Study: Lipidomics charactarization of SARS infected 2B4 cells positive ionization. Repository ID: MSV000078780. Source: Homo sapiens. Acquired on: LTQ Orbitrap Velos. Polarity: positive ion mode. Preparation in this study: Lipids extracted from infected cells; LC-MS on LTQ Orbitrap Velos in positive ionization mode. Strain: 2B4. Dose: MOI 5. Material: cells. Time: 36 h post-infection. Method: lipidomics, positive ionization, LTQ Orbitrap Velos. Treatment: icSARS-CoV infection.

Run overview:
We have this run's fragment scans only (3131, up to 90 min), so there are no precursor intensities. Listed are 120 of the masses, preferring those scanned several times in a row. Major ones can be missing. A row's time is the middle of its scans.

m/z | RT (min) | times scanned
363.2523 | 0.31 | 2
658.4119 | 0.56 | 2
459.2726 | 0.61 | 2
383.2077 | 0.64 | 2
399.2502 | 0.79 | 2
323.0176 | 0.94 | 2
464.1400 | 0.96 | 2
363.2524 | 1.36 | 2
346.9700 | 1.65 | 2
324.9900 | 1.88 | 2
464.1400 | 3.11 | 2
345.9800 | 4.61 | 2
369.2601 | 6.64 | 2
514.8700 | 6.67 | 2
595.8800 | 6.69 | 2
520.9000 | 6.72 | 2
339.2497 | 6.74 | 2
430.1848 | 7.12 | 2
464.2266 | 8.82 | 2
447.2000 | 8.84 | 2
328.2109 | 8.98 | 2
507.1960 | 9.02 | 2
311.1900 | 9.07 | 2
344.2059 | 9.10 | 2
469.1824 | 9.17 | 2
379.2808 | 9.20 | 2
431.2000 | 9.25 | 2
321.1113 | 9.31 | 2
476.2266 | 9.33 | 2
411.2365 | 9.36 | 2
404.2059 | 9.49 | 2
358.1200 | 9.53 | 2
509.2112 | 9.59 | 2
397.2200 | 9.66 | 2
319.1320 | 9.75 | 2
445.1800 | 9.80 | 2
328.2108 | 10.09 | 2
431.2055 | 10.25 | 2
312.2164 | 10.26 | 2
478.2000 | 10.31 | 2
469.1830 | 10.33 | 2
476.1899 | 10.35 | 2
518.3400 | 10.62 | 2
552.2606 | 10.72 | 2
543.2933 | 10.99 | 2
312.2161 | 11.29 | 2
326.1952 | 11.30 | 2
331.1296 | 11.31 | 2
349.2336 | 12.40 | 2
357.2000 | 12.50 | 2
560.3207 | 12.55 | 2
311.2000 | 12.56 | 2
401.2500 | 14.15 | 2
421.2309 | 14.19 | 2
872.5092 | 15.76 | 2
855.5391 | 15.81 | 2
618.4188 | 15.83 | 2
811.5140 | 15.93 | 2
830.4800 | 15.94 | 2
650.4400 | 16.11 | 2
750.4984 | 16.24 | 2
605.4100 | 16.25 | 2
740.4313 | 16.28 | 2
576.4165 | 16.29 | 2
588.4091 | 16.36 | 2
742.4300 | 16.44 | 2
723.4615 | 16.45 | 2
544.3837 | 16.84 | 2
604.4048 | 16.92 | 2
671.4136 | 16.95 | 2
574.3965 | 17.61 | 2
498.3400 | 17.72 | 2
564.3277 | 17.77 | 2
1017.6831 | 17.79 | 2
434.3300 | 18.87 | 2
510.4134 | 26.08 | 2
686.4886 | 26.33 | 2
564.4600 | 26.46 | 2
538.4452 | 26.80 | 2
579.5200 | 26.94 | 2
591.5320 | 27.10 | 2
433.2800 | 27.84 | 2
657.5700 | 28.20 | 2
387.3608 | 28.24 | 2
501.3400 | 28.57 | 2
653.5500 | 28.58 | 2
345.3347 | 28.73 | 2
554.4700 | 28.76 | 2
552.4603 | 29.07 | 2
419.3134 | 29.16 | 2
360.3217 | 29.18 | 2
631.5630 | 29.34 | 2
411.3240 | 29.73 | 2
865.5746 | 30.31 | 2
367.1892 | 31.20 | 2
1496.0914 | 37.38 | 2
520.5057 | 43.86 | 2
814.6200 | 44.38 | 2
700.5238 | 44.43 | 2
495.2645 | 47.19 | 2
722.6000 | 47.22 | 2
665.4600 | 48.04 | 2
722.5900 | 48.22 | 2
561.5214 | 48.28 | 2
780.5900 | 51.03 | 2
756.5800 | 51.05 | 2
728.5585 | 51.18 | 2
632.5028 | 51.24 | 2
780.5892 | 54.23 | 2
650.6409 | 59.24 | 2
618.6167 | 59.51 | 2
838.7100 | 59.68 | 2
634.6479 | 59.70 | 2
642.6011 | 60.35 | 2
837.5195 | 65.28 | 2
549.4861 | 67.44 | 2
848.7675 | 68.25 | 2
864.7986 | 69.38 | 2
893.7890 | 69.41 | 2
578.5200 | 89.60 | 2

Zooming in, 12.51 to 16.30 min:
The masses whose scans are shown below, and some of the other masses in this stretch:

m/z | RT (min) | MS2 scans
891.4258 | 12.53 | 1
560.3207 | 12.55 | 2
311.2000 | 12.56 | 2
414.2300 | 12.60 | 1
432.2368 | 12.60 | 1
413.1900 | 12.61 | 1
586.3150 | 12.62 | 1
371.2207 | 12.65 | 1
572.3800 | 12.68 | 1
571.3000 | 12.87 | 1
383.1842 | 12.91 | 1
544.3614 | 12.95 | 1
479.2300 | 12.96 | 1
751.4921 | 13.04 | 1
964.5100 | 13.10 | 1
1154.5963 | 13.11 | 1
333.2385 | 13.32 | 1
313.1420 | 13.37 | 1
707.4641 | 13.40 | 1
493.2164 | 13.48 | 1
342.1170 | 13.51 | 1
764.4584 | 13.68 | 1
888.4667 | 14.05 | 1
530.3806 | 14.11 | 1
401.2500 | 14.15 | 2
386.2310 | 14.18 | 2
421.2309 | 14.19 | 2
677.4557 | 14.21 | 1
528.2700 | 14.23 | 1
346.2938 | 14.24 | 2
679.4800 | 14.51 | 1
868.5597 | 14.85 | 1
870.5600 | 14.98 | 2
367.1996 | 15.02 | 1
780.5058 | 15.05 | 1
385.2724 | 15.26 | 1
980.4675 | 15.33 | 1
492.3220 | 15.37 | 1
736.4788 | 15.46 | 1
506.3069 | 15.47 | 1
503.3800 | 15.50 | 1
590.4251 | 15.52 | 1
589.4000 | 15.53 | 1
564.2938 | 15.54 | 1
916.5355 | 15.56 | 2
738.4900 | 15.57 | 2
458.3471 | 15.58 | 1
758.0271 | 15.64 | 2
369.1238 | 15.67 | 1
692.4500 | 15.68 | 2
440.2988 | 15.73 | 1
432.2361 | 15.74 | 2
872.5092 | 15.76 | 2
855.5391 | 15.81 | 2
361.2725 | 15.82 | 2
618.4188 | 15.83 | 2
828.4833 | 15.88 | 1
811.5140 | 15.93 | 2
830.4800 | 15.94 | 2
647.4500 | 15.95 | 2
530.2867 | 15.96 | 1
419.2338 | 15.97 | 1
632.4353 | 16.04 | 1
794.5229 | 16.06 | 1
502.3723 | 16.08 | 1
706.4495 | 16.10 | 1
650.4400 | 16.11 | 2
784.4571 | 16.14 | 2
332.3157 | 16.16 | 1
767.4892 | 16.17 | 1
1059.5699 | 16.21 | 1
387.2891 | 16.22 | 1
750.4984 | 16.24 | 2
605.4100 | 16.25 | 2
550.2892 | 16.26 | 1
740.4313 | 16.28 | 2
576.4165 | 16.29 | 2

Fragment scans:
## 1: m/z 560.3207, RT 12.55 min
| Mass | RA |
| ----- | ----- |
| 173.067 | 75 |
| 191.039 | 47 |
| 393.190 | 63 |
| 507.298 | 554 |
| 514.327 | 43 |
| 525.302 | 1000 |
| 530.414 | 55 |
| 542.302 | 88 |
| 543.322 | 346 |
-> Tentative composition C31H46NO8+. A better scan would help confirm this. Much of the strong signal is not assigned to this ion.

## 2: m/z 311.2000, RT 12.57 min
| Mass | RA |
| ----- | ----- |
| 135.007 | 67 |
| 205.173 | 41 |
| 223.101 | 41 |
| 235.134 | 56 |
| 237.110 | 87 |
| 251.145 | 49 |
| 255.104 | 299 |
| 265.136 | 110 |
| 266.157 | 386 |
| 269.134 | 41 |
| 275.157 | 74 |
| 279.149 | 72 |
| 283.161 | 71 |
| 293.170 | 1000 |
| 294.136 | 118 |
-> Tentative composition C21H27O2+. A better scan would help confirm this. Much of the strong signal is not assigned to this ion.

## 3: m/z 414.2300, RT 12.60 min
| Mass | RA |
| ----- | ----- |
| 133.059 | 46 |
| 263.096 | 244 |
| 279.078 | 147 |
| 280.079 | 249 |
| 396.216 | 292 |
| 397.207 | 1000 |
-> No confident match or formula.

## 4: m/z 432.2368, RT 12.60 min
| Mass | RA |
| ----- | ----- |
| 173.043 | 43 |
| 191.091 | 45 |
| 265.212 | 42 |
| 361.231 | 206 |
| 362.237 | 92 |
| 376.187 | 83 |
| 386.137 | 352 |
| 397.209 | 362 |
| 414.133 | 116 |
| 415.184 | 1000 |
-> The ion is C24H34NO6+. A better scan would help confirm this. Much of the strong signal is not assigned to this ion.

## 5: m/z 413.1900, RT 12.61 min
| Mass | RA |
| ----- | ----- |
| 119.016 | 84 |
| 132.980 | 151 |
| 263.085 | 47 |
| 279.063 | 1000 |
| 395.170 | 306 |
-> Tentative composition C22H30NaO6+. A better scan would help confirm this. Much of the strong signal is not assigned to this ion.

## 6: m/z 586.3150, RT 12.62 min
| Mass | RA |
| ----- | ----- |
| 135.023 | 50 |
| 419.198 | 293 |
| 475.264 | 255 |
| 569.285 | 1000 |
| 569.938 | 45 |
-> The ion is C36H44NO6+. A better scan would help confirm this.

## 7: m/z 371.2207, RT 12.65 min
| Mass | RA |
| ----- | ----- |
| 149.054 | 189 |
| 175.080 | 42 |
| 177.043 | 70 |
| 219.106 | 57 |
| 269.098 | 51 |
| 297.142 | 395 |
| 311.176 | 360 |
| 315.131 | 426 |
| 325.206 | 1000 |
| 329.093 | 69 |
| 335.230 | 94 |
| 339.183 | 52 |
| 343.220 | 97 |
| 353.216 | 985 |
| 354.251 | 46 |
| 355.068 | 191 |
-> Tentative composition C23H31O4+. Much of the strong signal is not assigned to this ion.

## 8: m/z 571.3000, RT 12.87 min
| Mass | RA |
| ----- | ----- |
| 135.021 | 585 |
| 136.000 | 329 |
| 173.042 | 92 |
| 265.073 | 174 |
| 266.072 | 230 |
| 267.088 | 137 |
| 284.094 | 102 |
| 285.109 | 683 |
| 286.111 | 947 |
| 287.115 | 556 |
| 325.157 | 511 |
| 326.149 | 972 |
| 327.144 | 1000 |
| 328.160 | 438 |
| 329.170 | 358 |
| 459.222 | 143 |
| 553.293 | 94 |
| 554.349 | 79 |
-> Formula candidates: C26H48N2NaO8S+, score 0.09.

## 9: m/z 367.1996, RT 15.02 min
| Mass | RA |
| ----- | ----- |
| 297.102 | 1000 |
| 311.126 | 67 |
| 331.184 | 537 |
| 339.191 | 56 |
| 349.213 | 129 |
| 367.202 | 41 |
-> Tentative composition C22H27N2O3+. Much of the strong signal is not assigned to this ion.

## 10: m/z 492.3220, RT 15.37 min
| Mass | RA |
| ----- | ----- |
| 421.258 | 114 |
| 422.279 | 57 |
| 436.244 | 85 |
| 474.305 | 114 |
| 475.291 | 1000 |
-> Tentative composition C28H47NO4P+. Another ion of the same compound would help confirm this.

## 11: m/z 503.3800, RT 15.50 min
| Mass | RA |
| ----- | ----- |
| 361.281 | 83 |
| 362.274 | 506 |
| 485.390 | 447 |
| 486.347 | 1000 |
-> Tentative composition C30H51N2O4+. A better scan would help confirm this.

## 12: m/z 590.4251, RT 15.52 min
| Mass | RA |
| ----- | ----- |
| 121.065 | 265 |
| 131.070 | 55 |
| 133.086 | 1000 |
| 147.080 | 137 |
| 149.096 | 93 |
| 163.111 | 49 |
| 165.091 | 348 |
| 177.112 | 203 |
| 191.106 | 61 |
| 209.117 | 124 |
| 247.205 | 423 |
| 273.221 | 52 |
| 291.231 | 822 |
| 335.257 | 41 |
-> Tentatively CCCCCCCCCc1ccc(OCCOCCOCCOCCOCCOCCOCCOCCO)cc1 or a related isomer (C31H56O9, [M+NH4]+). (p = 0.52).
Peaks:
- 291.231 C19H31O2+
- 273.221 C19H29O+
- 247.205 C17H27O+
- 209.117 C12H17O3+
- 191.106 C12H15O2+
- 165.091 C10H13O2+
- 163.111 C11H15O+
- 149.096 C10H13O+
- 147.080 C10H11O+
- 131.070 C6H11O3+
- 121.065 C8H9O+
Possible structures for C31H56O9 [M+NH4]+ (probability):
- 0.26 CCCCCCCCCc1ccc(OCCOCCOCCOCCOCCOCCOCCOCCO)cc1
- 0.06 CCCCCCC(C)(C)c1ccc(OCCOCCOCCOCCOCCOCCOCCOCCO)cc1
- 0.04 CCC(C)CCC(CC)c1ccc(OCCOCCOCCOCCOCCOCCOCCOCCO)cc1
- 0.04 CCCCC(CCCC)c1ccc(OCCOCCOCCOCCOCCOCCOCCOCCO)cc1
- 0.03 CCCCCC(C)(CC)c1ccc(OCCOCCOCCOCCOCCOCCOCCOCCO)cc1
- 0.57 not listed

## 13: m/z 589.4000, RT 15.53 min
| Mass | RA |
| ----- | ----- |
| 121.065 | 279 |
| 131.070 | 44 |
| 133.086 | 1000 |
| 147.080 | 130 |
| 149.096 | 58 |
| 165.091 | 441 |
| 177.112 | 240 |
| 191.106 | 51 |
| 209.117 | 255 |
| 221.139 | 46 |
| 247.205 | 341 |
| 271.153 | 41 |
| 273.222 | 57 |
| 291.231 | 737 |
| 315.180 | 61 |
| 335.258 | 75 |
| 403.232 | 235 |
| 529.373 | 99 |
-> Tentative composition C30H57N2O9+. A better scan would help confirm this. (p = 0.69).
Peaks:
- 529.373 C29H53O8+ (CH4N2O lost)
- 403.232 C20H35O8+
- 335.258 C21H35O3+
- 315.180 C16H27O6+
- 291.231 C19H31O2+
- 273.222 C19H29O+
- 271.153 C14H23O5+
- 247.205 C17H27O+
- 209.117 C12H17O3+
- 191.106 C12H15O2+
- 177.112 C8H17O4+
- 165.091 C10H13O2+
- 149.096 C10H13O+
- 147.080 C10H11O+
- 133.086 C6H13O3+
- 131.070 C6H11O3+
- 121.065 C8H9O+

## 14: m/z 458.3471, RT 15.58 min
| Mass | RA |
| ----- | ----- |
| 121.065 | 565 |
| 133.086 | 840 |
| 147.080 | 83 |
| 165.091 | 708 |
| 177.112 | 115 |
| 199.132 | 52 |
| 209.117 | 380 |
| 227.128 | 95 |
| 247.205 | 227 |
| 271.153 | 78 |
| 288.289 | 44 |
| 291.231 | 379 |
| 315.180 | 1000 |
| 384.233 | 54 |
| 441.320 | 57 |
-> Tentatively CCCCCCC(C)(C)c1ccc(OCCOCCOCCOCCOCCO)cc1 or a related isomer (C25H44O6, [M+NH4]+). (p = 0.52). Likely class: Benzene and substituted derivatives.
Peaks:
- 441.320 C25H45O6+ (NH3 lost)
- 315.180 C16H27O6+
- 288.289 C17H38NO2+
- 271.153 C14H23O5+
- 247.205 C17H27O+
- 227.128 C12H19O4+
- 209.117 C12H17O3+
- 199.132 C11H19O3+
- 165.091 C10H13O2+
- 147.080 C10H11O+
- 121.065 C8H9O+
Possible structures for C25H44O6 [M+NH4]+ (probability):
- 0.26 CCCCCCC(C)(C)c1ccc(OCCOCCOCCOCCOCCO)cc1
- 0.11 CCCCCCCCCc1ccc(OCCOCCOCCOCCOCCO)cc1
- 0.04 CCCCCC(C)(CC)c1ccc(OCCOCCOCCOCCOCCO)cc1
- 0.04 CCC(C)CCC(CC)c1ccc(OCCOCCOCCOCCOCCO)cc1
- 0.55 not listed

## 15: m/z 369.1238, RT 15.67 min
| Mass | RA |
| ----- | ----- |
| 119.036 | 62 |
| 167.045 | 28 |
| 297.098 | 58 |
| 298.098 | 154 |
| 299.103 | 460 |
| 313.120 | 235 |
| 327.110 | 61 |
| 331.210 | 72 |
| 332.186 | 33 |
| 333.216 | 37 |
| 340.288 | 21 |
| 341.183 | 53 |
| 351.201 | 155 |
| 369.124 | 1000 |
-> The ion is C21H22O4P+. A better scan would help confirm this.

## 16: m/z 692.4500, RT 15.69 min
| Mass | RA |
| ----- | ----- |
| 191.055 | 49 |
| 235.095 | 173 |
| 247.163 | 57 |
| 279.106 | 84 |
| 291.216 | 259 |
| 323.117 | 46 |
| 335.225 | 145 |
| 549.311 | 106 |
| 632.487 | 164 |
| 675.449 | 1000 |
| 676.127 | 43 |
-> Formula candidates: C37H67NNaO7S+, score 0.10.

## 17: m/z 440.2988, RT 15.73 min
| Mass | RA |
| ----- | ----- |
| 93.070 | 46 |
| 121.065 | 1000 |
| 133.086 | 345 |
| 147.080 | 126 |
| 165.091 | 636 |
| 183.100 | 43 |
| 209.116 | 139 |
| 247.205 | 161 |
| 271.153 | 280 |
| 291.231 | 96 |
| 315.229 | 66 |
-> Formula candidates: C24H42NO6+, score 0.69. If C24H42NO6+: assigned ions: 291.231 C19H31O2+, 271.153 C14H23O5+, 247.205 C17H27O+, 209.116 C12H17O3+, 165.091 C10H13O2+, 147.080 C10H11O+, 121.065 C8H9O+, 93.070 C7H9+.

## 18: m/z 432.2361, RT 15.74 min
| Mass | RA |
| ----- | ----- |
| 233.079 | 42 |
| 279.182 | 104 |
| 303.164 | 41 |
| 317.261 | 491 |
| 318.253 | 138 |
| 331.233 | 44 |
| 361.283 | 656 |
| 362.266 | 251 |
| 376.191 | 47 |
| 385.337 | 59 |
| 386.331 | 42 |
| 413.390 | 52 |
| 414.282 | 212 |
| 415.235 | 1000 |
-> Tentative composition C24H34NO6+. A better scan would help confirm this. Much of the strong signal is not assigned to this ion.

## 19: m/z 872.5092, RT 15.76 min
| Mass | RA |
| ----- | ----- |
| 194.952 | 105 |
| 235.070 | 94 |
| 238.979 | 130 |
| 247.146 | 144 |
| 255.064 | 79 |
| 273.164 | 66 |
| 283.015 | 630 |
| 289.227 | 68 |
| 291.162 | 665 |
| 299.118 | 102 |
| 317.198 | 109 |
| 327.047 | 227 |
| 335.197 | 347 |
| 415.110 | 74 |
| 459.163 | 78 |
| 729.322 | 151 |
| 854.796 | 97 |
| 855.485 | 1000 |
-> Tentative composition C44H70N7O11+. (p = 0.58).
Peaks:
- 855.485 C44H67N6O11+ (NH3 lost)
- 291.162 C20H21NO+•
- 289.227 C18H29N2O+
- 283.015 C5H7N4O10+
- 273.164 C21H21+
- 255.064 C15H11O4+
- 247.146 C19H19+

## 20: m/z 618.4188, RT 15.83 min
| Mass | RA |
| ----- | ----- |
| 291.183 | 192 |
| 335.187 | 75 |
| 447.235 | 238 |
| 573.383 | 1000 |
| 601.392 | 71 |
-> The ion is C32H60NO10+. A better scan would help confirm this.

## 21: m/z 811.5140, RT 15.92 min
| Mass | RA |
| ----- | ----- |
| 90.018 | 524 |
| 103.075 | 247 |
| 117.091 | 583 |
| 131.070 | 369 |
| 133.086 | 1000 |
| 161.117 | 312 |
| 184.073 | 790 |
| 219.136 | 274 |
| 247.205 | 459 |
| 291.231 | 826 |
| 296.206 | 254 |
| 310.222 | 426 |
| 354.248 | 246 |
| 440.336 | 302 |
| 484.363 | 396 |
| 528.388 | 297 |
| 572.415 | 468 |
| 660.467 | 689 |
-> Low-mass fragments fit 131.070 C6H11O3+, 117.091 C6H13O2+.

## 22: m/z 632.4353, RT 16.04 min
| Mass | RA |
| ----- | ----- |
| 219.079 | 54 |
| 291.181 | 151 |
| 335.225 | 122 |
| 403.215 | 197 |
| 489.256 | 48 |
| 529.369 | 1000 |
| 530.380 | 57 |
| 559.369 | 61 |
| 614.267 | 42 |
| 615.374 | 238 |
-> Tentative composition C33H62NO10+. A better scan would help confirm this.

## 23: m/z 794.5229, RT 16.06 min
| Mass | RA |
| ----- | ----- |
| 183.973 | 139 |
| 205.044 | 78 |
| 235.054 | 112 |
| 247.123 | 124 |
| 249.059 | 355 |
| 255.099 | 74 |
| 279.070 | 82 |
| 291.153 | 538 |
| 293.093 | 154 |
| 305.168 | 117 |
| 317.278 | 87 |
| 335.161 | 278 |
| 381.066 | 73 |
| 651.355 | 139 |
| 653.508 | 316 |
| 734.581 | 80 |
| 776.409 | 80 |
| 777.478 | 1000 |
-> The ion is C40H76NO14+. A better scan would help confirm this. Much of the strong signal is not assigned to this ion.

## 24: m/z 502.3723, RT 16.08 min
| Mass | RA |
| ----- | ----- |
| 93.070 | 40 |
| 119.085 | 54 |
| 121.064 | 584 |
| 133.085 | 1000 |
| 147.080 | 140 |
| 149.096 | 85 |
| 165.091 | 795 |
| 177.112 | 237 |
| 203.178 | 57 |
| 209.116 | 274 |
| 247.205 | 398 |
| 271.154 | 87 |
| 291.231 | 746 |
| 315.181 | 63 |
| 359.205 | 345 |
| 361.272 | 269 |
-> Tentatively CCCCCCCCCc1ccc(OCCOCCOCCOCCOCCOCCO)cc1 or a related isomer (C27H48O7, [M+NH4]+). (p = 0.51).
Peaks:
- 359.205 C18H31O7+
- 315.181 C16H27O6+
- 271.154 C14H23O5+
- 247.205 C17H27O+
- 209.116 C12H17O3+
- 203.178 C15H23+
- 165.091 C10H13O2+
- 149.096 C10H13O+
- 147.080 C10H11O+
- 121.064 C8H9O+
- 119.085 C9H11+
- 93.070 C7H9+
Possible structures for C27H48O7 [M+NH4]+ (probability):
- 0.37 CCCCCCCCCc1ccc(OCCOCCOCCOCCOCCOCCO)cc1
- 0.29 CCCCCCC(C)(C)c1ccc(OCCOCCOCCOCCOCCOCCO)cc1
- 0.04 CCC(C)CCC(CC)c1ccc(OCCOCCOCCOCCOCCOCCO)cc1
- 0.30 not listed

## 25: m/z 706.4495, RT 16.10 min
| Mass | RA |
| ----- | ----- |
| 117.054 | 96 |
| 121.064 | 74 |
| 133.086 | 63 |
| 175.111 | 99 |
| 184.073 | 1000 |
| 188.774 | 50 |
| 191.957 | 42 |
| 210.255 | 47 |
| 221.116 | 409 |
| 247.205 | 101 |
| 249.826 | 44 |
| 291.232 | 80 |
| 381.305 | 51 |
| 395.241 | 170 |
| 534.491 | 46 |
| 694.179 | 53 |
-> Formula candidates: C39H64NO10+, score 0.62. If C39H64NO10+: fragment formulas: 395.241 C22H35O6+, 291.232 C19H31O2+, 247.205 C17H27O+, 221.116 C13H17O3+, 175.111 C12H15O+, 121.064 C8H9O+, 117.054 C5H9O3+.

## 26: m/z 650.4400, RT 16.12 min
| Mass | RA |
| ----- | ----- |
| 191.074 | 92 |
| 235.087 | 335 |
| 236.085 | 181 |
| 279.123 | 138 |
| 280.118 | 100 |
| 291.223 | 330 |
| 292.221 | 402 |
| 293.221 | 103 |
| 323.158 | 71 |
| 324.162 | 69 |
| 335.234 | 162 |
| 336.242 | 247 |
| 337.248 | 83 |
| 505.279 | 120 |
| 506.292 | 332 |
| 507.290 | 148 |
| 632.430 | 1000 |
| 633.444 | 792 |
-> Tentative composition C40H60NO6+. A better scan would help confirm this.

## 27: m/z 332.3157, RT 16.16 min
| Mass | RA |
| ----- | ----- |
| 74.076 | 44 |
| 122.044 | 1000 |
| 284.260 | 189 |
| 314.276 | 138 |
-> Tentative composition C19H42NO3+. A better scan would help confirm this. Much of the strong signal is not assigned to this ion.

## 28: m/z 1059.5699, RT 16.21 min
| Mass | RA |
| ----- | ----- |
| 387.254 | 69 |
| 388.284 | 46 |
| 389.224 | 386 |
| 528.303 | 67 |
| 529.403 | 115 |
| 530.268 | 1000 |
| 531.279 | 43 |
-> Tentative composition C52H89N2O16P2+. Another ion of the same compound would help confirm this. Much of the strong signal is not assigned to this ion.

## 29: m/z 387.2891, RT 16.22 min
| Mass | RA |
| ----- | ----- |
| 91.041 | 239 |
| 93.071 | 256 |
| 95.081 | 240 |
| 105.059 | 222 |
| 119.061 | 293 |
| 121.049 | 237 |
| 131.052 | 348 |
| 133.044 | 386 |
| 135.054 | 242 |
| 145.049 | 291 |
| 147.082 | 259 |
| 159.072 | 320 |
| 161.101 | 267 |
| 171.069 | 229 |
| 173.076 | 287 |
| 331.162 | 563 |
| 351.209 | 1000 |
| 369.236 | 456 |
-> Tentative composition C25H39O3+. A better scan would help confirm this. Much of the strong signal is not assigned to this ion.

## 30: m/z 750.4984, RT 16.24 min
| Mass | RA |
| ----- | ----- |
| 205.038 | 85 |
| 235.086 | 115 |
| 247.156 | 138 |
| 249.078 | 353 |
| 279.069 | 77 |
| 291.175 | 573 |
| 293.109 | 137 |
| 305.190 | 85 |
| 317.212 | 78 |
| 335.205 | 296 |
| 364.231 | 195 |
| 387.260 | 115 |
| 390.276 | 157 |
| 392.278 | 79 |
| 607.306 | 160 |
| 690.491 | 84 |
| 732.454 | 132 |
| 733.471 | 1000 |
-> The ion is C38H72NO13+. A better scan would help confirm this. (p = 0.96).
Peaks:
- 733.471 C38H69O13+ (NH3 lost)
- 392.278 C23H38NO4+
- 390.276 C24H38O4+•
- 364.231 C17H34NO7+
- 335.205 C16H31O7+
- 317.212 C20H29O3+
- 305.190 C22H25O+
- 291.175 C21H23O+
- 249.078 C16H11NO2+•
- 247.156 C15H21NO2+•

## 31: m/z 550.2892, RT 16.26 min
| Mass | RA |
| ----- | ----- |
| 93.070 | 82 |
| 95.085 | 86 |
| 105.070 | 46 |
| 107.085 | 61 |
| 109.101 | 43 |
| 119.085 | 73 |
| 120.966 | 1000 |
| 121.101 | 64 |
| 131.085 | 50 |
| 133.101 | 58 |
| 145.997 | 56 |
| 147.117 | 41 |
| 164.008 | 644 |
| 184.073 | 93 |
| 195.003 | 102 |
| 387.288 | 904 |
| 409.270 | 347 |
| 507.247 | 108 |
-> The ion is C27H46NNaO7P+. (p = 0.96). Likely class: Glycerophospholipids.
Peaks:
- 507.247 C25H41NaO7P+ (C2H5N lost)
- 409.270 C25H38NaO3+
- 195.003 C3H9NaO6P+
- 164.008 C2H8NNaO4P+
- 147.117 C11H15+
- 145.997 C2H6NNaO3P+
- 133.101 C10H13+
- 131.085 C10H11+
- 121.101 C9H13+
- 119.085 C9H11+
- 109.101 C8H13+
- 107.085 C8H11+
- 105.070 C8H9+
- 95.085 C7H11+
- 93.070 C7H9+

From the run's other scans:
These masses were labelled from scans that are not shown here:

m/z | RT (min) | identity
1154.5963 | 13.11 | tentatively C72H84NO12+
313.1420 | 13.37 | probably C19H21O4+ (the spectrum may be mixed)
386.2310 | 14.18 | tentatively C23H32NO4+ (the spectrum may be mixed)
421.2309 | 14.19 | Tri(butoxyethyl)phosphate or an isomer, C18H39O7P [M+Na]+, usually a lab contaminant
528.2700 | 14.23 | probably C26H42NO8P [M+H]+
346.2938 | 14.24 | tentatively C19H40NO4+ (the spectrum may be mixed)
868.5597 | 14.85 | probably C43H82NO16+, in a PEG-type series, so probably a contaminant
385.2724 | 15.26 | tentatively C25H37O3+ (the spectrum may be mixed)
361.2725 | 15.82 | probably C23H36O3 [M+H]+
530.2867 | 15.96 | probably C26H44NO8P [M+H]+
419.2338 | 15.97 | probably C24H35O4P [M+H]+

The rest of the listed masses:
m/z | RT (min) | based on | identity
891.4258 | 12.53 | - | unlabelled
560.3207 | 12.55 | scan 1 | tentatively C31H46NO8+ (the spectrum may be mixed)
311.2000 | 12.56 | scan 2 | tentatively C21H27O2+ (the spectrum may be mixed)
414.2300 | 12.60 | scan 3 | unlabelled
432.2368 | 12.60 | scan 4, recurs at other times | probably C24H34NO6+ (the spectrum may be mixed) (perhaps background, or a peak's tail)
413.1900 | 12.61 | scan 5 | tentatively C22H30NaO6+ (the spectrum may be mixed)
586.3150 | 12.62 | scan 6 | probably C36H44NO6+
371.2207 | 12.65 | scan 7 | tentatively C23H31O4+ (the spectrum may be mixed)
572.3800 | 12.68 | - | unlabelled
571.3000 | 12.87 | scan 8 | unlabelled
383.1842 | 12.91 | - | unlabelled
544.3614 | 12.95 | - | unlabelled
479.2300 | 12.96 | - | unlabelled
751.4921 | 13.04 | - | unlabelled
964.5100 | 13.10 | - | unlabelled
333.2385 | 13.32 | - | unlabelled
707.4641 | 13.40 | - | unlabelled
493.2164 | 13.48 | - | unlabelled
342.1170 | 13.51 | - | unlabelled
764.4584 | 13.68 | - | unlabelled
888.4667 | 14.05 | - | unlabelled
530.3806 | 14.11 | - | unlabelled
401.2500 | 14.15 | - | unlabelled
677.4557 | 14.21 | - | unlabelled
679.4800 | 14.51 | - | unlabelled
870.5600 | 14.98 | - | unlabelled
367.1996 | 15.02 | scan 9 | tentatively C22H27N2O3+ (the spectrum may be mixed)
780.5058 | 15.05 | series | probably a PEG-type polymer or detergent, one of a series with steps of C2H4O
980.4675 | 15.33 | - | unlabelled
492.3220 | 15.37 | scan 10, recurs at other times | tentatively C28H47NO4P+ (perhaps background, or a peak's tail)
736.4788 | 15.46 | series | probably a PEG-type polymer or detergent, one of a series with steps of C2H4O
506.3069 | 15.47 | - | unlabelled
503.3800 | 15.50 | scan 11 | tentatively C30H51N2O4+
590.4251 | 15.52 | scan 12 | tentatively CCCCCCCCCc1ccc(OCCOCCOCCOCCOCCOCCOCCOCCO)cc1 or an isomer, C31H56O9 [M+NH4]+, usually a lab contaminant
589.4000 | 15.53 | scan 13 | tentatively C30H57N2O9+
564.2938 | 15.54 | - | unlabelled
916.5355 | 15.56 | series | probably a PEG-type polymer or detergent, one of a series with steps of C2H4O
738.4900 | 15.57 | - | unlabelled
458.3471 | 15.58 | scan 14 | tentatively CCCCCCC(C)(C)c1ccc(OCCOCCOCCOCCOCCO)cc1 or an isomer, C25H44O6 [M+NH4]+, usually a lab contaminant
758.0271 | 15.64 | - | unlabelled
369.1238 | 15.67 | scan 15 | probably C21H22O4P+
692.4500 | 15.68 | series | probably a PEG-type polymer or detergent, one of a series with steps of C2H4O
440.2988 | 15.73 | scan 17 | unlabelled
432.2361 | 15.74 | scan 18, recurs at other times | tentatively C24H34NO6+ (the spectrum may be mixed) (perhaps background, or a peak's tail)
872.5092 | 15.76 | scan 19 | tentatively C44H70N7O11+
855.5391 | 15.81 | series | probably a PEG-type polymer or detergent, one of a series with steps of C2H4O
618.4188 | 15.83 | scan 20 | probably C32H60NO10+
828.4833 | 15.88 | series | probably a PEG-type polymer or detergent, one of a series with steps of C2H4O
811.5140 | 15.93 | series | probably a PEG-type polymer or detergent, one of a series with steps of C2H4O
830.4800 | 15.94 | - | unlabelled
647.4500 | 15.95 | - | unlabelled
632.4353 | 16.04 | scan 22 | tentatively C33H62NO10+
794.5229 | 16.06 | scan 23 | probably C40H76NO14+ (the spectrum may be mixed)
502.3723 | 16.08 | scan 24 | tentatively CCCCCCCCCc1ccc(OCCOCCOCCOCCOCCOCCO)cc1 or an isomer, C27H48O7 [M+NH4]+, usually a lab contaminant
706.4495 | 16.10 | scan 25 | unlabelled
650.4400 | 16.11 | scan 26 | tentatively C40H60NO6+
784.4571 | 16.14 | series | probably a PEG-type polymer or detergent, one of a series with steps of C2H4O
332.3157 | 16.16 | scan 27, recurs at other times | tentatively C19H42NO3+ (the spectrum may be mixed) (perhaps background, or a peak's tail)
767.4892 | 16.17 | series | probably a PEG-type polymer or detergent, one of a series with steps of C2H4O
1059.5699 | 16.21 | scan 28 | tentatively C52H89N2O16P2+ (the spectrum may be mixed)
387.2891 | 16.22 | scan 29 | tentatively C25H39O3+ (the spectrum may be mixed)
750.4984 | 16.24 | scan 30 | probably C38H72NO13+
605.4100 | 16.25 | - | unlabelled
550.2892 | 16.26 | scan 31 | C27H46NNaO7P+
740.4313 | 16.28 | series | probably a PEG-type polymer or detergent, one of a series with steps of C2H4O
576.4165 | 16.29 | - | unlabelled